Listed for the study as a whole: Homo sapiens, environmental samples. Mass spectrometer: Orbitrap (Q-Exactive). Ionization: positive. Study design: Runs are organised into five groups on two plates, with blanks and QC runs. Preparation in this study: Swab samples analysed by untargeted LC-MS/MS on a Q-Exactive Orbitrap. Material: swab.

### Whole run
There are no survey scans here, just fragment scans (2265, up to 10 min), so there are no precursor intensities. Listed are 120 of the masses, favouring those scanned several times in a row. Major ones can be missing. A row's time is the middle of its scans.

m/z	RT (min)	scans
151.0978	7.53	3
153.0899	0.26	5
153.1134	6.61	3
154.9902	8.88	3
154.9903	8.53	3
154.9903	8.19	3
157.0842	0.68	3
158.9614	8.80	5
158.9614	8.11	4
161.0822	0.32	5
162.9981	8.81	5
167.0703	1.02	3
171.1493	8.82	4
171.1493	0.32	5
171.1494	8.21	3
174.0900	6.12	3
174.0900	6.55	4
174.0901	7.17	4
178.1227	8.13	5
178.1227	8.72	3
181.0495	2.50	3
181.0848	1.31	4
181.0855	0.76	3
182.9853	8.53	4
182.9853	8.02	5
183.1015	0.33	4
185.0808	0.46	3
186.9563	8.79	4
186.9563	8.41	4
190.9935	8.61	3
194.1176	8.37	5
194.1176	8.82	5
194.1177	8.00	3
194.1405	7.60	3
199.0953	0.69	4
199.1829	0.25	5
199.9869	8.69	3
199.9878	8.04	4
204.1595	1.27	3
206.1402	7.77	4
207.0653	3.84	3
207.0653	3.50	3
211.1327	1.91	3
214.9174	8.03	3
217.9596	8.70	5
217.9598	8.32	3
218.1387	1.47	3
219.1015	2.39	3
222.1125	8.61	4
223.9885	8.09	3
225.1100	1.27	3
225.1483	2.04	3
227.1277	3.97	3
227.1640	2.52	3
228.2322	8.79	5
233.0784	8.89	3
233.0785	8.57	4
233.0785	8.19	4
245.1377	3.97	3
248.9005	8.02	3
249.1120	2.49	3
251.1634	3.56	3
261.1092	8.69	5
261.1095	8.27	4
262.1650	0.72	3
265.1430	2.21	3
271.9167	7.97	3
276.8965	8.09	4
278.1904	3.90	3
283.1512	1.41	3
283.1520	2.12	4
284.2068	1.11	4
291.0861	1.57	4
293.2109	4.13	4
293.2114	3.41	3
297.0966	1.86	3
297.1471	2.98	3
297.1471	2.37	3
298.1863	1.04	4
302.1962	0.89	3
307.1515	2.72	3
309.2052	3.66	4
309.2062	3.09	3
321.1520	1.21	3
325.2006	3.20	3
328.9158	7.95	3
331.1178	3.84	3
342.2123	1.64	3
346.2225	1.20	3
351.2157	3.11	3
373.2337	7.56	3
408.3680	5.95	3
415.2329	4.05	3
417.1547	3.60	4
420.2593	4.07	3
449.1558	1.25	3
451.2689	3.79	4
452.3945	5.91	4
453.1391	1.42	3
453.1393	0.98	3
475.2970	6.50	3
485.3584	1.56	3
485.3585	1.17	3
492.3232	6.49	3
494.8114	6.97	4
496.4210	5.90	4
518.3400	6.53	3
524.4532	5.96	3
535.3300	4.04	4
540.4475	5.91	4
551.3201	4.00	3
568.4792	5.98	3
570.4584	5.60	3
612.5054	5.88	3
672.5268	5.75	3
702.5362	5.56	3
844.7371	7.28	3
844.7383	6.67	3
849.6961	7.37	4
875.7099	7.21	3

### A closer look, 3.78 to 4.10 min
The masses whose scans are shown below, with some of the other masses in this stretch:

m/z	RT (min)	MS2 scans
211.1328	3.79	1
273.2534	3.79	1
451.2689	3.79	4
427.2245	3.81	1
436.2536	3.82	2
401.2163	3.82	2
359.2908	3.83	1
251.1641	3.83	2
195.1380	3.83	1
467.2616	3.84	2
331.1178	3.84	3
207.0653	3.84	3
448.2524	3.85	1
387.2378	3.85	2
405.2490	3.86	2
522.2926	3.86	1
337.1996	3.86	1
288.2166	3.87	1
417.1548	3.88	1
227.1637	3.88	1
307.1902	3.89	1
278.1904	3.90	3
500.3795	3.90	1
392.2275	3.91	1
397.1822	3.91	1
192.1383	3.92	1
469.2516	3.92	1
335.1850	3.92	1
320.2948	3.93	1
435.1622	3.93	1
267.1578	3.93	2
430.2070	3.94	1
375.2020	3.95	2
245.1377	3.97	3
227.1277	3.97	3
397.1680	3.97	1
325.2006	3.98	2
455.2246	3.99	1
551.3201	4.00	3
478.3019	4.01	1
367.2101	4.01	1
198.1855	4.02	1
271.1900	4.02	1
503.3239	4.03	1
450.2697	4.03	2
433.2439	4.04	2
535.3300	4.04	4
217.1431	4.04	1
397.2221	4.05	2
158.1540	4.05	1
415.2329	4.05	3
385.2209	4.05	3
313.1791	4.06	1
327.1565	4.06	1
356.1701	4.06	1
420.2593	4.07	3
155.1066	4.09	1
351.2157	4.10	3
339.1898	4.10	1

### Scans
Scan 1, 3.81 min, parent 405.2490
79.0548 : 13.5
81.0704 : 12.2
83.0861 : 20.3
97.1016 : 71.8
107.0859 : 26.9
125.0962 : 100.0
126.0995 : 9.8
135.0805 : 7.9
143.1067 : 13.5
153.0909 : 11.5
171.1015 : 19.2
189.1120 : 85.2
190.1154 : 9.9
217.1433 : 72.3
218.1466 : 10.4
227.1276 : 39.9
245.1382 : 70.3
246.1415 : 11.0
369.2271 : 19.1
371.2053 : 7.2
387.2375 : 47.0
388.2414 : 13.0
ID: Tentative composition C20H37O8+.

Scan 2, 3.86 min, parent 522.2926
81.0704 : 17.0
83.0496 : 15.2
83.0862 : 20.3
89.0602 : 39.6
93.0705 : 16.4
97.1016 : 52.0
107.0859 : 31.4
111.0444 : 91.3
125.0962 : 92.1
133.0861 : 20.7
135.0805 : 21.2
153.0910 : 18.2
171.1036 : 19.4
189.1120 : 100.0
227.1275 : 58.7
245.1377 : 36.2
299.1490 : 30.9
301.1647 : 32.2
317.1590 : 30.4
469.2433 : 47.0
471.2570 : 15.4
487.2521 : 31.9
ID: Ion C24H44NO11+, likely [M+NH4]+ of C24H40O11; structure open.

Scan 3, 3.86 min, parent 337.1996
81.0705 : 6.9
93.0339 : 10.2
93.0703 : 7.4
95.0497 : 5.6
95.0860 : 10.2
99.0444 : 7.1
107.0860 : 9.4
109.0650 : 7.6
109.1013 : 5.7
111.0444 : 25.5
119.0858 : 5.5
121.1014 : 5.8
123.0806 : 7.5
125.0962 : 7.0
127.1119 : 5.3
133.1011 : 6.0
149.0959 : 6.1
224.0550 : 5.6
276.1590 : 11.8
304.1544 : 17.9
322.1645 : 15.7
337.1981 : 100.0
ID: Low-mass fragments fit 111.0444 C6H7O2+, 109.0650 C7H9O+, 107.0860 C8H11+, 95.0860 C7H11+, 93.0339 C6H5O+. No formula scored well. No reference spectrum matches.

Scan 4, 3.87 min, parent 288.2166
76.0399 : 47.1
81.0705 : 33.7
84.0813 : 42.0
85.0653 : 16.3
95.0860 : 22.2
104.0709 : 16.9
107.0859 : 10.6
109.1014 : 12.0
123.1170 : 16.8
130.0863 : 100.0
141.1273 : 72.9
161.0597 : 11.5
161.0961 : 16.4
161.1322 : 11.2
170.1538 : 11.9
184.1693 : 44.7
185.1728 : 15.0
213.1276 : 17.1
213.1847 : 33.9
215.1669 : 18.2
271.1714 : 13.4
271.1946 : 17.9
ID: Composition C15H30NO4+; not identified further.

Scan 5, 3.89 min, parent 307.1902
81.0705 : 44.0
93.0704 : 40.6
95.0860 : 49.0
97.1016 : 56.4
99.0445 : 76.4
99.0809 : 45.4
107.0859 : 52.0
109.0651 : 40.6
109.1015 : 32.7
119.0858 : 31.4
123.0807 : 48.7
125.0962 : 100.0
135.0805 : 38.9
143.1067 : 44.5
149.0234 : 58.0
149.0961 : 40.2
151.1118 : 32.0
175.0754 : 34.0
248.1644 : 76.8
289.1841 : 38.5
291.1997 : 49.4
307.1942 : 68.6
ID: Low-mass fragments fit 125.0962 C8H13O+, 107.0859 C8H11+, 99.0445 C5H7O2+, 97.1016 C7H13+, 95.0860 C7H11+. No formula scored well. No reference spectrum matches.

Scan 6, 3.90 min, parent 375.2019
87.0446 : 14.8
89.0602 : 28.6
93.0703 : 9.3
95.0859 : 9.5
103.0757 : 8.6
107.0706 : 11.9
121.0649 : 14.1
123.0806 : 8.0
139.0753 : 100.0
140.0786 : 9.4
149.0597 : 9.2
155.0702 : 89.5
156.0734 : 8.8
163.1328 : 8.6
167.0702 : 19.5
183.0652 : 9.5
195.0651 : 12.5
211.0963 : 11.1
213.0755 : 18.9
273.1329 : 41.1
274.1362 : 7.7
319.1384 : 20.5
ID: Tentative composition C18H31O8+. A better scan would help confirm this.

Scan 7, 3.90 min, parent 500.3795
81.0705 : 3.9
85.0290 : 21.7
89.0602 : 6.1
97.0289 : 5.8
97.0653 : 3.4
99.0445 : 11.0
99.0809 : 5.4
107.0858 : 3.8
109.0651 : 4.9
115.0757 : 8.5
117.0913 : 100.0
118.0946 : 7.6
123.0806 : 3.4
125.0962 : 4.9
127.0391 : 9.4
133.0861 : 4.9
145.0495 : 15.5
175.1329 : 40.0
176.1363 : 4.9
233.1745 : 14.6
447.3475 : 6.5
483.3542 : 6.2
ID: [M+NH4]+ of C24H50O9; a weak lead is PPG (8), CC(O)COC(C)COC(C)COC(C)COC(C)COC(C)COC(C)COC(C)CO or something close to it. Class: Organooxygen compounds.
Structure candidates for C24H50O9 [M+NH4]+, most likely first: 0.18 PPG (8), CC(O)COC(C)COC(C)COC(C)COC(C)COC(C)COC(C)COC(C)CO | 0.04 OCCCOCCCOCCCOCCCOCCCOCCCOCCCOCCCO | 0.78 not listed

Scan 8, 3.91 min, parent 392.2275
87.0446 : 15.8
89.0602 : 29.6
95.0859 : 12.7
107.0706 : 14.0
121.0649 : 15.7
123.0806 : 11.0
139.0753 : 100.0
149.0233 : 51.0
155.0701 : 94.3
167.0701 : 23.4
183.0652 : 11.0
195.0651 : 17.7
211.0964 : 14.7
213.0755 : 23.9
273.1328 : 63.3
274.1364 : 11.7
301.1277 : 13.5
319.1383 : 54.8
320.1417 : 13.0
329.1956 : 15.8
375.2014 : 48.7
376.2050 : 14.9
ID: Neutral losses: NH3 to 375.2014. Ion C18H34NO8+, likely [M+NH4]+ of C18H30O8; structure open. A better scan would help confirm this.
Structure candidates for C18H30O8 [M+NH4]+, most likely first: 0.13 6-[6-(5-carboxypentanoyloxy)hexoxy]-6-oxohexanoic acid, O=C(O)CCCCC(=O)OCCCCCCOC(=O)CCCCC(=O)O | 0.03 6-[4-(5-carboxypentanoyloxy)hexoxy]-6-oxohexanoic acid, CCC(CCCOC(=O)CCCCC(=O)O)OC(=O)CCCCC(=O)O | 0.03 CC(CCCOC(=O)CCCCC(=O)O)COC(=O)CCCCC(=O)O | 0.03 6-[5-(5-carboxypentanoyloxy)hexoxy]-6-oxohexanoic acid, CC(CCCCOC(=O)CCCCC(=O)O)OC(=O)CCCCC(=O)O | 0.03 CC(CCOC(=O)CCCCC(=O)O)CCOC(=O)CCCCC(=O)O | 0.75 not listed

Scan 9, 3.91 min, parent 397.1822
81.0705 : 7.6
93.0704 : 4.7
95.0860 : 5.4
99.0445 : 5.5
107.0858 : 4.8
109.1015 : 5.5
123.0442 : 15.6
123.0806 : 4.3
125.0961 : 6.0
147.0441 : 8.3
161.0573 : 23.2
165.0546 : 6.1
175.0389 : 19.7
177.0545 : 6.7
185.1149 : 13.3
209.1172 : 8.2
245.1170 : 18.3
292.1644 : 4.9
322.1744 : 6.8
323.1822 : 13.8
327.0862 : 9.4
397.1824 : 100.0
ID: Elutes with scan 8, and the two masses fit one molecule, C18H30O8, as [M+NH4]+ there and [M+Na]+ here. That would make the ion C18H30NaO8+.

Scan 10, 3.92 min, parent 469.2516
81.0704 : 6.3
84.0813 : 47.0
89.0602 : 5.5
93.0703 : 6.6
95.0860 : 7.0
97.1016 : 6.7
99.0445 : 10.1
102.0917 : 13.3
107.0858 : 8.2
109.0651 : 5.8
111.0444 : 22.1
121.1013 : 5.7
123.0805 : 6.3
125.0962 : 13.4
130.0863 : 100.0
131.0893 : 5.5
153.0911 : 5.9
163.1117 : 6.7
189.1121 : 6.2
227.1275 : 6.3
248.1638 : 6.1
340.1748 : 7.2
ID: Low-mass fragments fit 130.0863 C6H12NO2+, 125.0962 C8H13O+, 111.0444 C6H7O2+, 102.0917 C5H12NO+, 84.0813 C5H10N+. Possible markers: 84.0813 (lysine or pipecolate immonium). No formula scored well. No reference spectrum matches.

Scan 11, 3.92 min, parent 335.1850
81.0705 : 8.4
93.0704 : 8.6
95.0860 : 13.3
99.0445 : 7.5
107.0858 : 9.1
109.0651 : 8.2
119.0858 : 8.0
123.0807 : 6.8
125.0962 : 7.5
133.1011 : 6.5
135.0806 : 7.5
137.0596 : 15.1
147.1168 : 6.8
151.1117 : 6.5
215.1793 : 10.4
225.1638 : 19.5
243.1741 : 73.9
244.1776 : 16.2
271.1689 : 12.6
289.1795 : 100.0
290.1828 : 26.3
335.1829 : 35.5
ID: Composition C19H27O5+; not identified further.

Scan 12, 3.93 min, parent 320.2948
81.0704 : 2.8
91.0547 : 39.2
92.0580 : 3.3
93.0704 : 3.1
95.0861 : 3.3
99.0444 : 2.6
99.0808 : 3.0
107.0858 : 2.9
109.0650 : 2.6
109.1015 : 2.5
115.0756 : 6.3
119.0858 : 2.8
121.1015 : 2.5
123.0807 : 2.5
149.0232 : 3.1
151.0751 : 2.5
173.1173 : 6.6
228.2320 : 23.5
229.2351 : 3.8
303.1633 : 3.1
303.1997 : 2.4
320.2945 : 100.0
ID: Tentative composition C21H38NO+.

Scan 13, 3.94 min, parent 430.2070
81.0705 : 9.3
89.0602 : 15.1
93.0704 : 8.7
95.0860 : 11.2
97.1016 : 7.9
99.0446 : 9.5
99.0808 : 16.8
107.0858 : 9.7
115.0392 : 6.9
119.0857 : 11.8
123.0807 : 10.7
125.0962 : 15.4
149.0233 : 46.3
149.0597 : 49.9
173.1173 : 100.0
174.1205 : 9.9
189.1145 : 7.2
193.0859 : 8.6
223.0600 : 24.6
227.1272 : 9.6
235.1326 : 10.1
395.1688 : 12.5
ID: Ion C20H32NO9+, likely [M+NH4]+ of C20H28O9; structure open. Class: Benzene and substituted derivatives. A better scan would help confirm this.
Structure candidates for C20H28O9 [M+NH4]+, most likely first: 0.11 O=C(CCCC(=O)OCCOCCOC(=O)c1ccccc1)OCCOCCO (in silico) | 0.89 not listed

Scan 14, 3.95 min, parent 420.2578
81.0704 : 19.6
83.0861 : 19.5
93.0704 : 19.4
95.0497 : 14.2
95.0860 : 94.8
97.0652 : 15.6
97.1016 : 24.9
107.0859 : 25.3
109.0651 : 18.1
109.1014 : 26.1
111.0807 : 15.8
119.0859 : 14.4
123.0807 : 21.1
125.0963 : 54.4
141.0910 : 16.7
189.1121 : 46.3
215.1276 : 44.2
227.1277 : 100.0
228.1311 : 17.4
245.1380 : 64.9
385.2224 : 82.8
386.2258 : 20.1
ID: Neutral losses: H2O + NH3 to 385.2224. Tentative composition C20H38NO8+.

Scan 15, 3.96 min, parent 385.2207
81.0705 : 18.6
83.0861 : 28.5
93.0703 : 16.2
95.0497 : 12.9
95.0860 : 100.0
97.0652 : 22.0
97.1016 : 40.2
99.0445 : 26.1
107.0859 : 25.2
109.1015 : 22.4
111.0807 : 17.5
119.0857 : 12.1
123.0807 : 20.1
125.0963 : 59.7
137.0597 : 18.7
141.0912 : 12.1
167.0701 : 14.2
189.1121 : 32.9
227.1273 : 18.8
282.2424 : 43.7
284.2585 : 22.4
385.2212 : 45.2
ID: Tentative composition C20H33O7+. Another ion of the same compound would help confirm this.

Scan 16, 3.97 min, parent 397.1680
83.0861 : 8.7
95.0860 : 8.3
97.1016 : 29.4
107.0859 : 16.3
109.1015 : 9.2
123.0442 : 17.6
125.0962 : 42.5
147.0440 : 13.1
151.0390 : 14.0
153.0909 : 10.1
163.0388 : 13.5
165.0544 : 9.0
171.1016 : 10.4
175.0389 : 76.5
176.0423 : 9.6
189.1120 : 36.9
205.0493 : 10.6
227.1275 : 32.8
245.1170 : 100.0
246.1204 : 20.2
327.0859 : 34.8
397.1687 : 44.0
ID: Low-mass fragments fit 171.1016 C9H15O3+, 125.0962 C8H13O+, 123.0442 C7H7O2+, 107.0859 C8H11+, 97.1016 C7H13+. Tentative formulas, best first: C20H29O6S+ 0.23. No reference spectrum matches.

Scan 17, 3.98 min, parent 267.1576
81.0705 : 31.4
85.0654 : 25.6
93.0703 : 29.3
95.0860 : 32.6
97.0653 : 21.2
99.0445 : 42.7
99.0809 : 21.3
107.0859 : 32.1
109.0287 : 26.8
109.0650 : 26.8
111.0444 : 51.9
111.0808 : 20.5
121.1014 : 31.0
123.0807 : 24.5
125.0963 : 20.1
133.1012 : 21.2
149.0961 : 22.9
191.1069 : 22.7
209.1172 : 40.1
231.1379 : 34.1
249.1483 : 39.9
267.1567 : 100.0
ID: Neutral losses: H2O to 249.1483, 2 H2O to 231.1379. Low-mass fragments fit 111.0444 C6H7O2+, 107.0859 C8H11+, 99.0445 C5H7O2+, 95.0860 C7H11+, 81.0705 C6H9+. No formula scored well. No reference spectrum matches. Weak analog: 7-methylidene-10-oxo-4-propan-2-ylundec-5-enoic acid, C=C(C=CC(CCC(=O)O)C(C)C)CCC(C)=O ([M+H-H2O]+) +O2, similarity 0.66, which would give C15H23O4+.

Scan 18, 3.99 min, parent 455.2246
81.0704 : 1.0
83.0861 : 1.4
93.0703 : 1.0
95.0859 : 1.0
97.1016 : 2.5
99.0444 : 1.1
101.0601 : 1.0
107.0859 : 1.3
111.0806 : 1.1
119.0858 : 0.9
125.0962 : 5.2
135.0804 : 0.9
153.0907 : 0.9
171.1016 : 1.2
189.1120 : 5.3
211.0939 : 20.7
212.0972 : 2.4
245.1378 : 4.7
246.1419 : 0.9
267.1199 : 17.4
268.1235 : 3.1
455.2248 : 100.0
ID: Tentative composition C21H36NaO9+.

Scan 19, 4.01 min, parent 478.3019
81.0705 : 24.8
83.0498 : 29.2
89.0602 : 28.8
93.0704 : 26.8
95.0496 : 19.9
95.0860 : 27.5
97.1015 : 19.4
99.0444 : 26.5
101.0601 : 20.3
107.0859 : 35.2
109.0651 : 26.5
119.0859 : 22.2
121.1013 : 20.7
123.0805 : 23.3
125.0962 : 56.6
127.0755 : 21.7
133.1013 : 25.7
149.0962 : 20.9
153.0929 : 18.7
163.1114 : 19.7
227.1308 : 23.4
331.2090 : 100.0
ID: Tentative composition C23H44NO9+.

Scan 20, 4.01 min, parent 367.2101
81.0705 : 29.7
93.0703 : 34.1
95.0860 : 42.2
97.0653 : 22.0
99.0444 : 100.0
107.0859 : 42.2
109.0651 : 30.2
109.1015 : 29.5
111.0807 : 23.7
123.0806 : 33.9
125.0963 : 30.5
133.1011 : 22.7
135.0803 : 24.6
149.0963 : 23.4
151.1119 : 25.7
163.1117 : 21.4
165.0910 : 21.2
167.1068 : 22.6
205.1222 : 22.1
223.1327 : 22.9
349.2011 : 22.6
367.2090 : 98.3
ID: Neutral losses: H2O to 349.2011. Low-mass fragments fit 123.0806 C8H11O+, 107.0859 C8H11+, 99.0444 C5H7O2+, 95.0860 C7H11+, 93.0703 C7H9+. Tentative formulas, best first: C20H31O6+ 0.85. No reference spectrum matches. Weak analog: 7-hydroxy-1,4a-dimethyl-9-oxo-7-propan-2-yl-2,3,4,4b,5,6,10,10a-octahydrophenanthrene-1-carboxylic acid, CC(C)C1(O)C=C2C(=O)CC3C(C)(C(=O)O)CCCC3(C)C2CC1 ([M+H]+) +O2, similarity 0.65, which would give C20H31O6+.

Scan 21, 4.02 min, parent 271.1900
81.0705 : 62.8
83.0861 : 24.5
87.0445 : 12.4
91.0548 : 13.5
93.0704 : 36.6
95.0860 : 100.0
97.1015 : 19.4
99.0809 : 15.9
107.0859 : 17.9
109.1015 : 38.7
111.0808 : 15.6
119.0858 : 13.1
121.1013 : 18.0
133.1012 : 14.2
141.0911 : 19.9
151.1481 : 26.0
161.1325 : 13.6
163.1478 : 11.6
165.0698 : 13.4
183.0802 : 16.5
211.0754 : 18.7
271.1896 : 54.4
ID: Ion C15H27O4+, likely [M+H]+ of C15H26O4; structure open.
Structure candidates for C15H26O4 [M+H]+, most likely first: 0.12 methyl 12-acetyloxydodec-10-enoate, COC(=O)CCCCCCCCC=CCOC(C)=O | 0.88 not listed

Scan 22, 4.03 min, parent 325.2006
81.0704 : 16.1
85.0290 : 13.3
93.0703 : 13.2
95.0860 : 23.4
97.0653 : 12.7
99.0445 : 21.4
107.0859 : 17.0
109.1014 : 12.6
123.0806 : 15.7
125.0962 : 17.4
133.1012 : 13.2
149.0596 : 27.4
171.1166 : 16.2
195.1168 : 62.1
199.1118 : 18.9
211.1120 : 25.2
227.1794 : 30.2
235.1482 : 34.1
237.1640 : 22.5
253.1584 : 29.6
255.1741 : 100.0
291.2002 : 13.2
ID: Composition C18H29O5+; not identified further.

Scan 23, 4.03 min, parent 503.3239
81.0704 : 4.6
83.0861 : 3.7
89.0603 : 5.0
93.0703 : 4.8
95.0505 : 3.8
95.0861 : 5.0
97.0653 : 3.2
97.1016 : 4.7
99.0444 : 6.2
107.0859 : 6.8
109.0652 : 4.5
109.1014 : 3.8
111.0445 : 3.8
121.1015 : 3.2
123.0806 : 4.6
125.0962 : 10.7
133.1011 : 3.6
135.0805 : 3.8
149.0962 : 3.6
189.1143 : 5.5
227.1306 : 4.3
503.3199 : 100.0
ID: Low-mass fragments fit 125.0962 C8H13O+, 107.0859 C8H11+, 99.0444 C5H7O2+, 95.0861 C7H11+, 89.0603 C4H9O2+. Possible markers: 89.0603 (polyethylene glycol unit). No formula scored well. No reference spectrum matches.

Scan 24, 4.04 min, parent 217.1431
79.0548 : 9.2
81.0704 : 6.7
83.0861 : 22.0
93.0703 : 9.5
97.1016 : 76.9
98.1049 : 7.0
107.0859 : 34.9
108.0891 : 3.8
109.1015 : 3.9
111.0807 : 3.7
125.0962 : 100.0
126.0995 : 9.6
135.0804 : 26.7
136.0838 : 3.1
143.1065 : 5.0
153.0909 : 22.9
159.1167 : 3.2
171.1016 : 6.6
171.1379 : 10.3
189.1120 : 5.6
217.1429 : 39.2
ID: Neutral losses: CH2O2 to 171.1379. Tentatively azelaic acid monoethyl ester, CCOC(=O)CCCCCCCC(=O)O (C11H20O4, [M+H]+).
Structure candidates for C11H20O4 [M+H]+, most likely first: 0.55 azelaic acid monoethyl ester, CCOC(=O)CCCCCCCC(=O)O | 0.03 Undecanedioic acid, O=C(O)CCCCCCCCCC(=O)O | 0.42 not listed

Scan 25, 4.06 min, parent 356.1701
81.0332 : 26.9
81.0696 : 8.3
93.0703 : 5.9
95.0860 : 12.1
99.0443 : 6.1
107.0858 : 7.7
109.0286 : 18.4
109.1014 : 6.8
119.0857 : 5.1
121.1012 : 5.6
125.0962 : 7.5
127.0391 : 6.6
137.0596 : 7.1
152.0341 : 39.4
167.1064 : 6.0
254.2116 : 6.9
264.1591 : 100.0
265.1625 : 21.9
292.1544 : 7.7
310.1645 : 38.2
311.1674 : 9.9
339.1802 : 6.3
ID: Composition C17H26NO7+; not identified further.

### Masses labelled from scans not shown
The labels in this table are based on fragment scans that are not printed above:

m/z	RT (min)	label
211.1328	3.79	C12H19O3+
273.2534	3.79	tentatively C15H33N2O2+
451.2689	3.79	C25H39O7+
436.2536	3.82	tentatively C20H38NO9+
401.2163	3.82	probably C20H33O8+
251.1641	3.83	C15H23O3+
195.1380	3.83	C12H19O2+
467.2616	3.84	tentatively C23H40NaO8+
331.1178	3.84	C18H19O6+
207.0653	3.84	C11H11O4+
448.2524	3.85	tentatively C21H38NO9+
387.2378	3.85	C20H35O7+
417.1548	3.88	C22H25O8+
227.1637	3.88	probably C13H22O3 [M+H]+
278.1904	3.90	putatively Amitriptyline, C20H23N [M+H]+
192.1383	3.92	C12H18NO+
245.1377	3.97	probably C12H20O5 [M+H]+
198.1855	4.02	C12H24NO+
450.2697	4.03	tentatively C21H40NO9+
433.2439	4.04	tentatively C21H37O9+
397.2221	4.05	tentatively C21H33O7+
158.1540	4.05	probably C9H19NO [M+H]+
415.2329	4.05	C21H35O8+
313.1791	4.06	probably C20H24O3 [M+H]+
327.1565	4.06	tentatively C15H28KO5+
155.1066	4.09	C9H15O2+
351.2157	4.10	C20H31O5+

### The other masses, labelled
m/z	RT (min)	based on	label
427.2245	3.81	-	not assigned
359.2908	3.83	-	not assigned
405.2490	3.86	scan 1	tentatively C20H37O8+
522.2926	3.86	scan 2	probably C24H40O11 [M+NH4]+
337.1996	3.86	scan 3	not assigned
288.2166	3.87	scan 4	C15H30NO4+
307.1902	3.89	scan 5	not assigned
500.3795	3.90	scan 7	tentatively PPG (8) or an isomer, C24H50O9 [M+NH4]+, usually a lab contaminant
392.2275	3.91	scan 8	probably C18H30O8 [M+NH4]+
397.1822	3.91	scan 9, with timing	probably [M+Na]+ of the molecule that gives 392.2275 (C18H30O8)
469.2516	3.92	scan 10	not assigned
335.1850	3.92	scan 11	C19H27O5+
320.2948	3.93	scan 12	tentatively C21H38NO+
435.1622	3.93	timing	probably [M+Na]+ of the molecule that gives 430.2070 (C20H28O9)
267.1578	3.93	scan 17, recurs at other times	not assigned (perhaps background, or a peak's tail)
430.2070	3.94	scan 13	probably C20H28O9 [M+NH4]+
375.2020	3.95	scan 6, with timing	probably [M+H]+ of the molecule that gives 392.2275 (C18H30O8)
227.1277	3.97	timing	probably [M+H-H2O]+ of the molecule that gives 245.1377 (C12H20O5)
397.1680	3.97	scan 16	not assigned
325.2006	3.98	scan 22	C18H29O5+
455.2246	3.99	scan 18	tentatively C21H36NaO9+
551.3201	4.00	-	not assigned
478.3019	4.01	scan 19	tentatively C23H44NO9+
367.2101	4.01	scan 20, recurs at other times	not assigned (perhaps background, or a peak's tail)
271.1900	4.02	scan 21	probably C15H26O4 [M+H]+
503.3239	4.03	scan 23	not assigned
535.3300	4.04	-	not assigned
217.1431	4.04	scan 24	tentatively azelaic acid monoethyl ester, C11H20O4 [M+H]+
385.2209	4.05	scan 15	tentatively C20H33O7+
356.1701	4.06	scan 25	C17H26NO7+
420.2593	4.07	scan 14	tentatively C20H38NO8+
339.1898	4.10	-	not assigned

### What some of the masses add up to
- At 3.91 min, 3 masses probably come from one molecule, C18H30O8: 392.2275 [M+NH4]+, 375.2020 [M+H]+ and 397.1822 [M+Na]+.
- At 3.94 min, 2 masses probably come from one molecule, C20H28O9: 430.2070 [M+NH4]+ and 435.1622 [M+Na]+.
- At 3.97 min, 2 masses probably come from one molecule, C12H20O5: 245.1377 [M+H]+ and 227.1277 [M+H-H2O]+.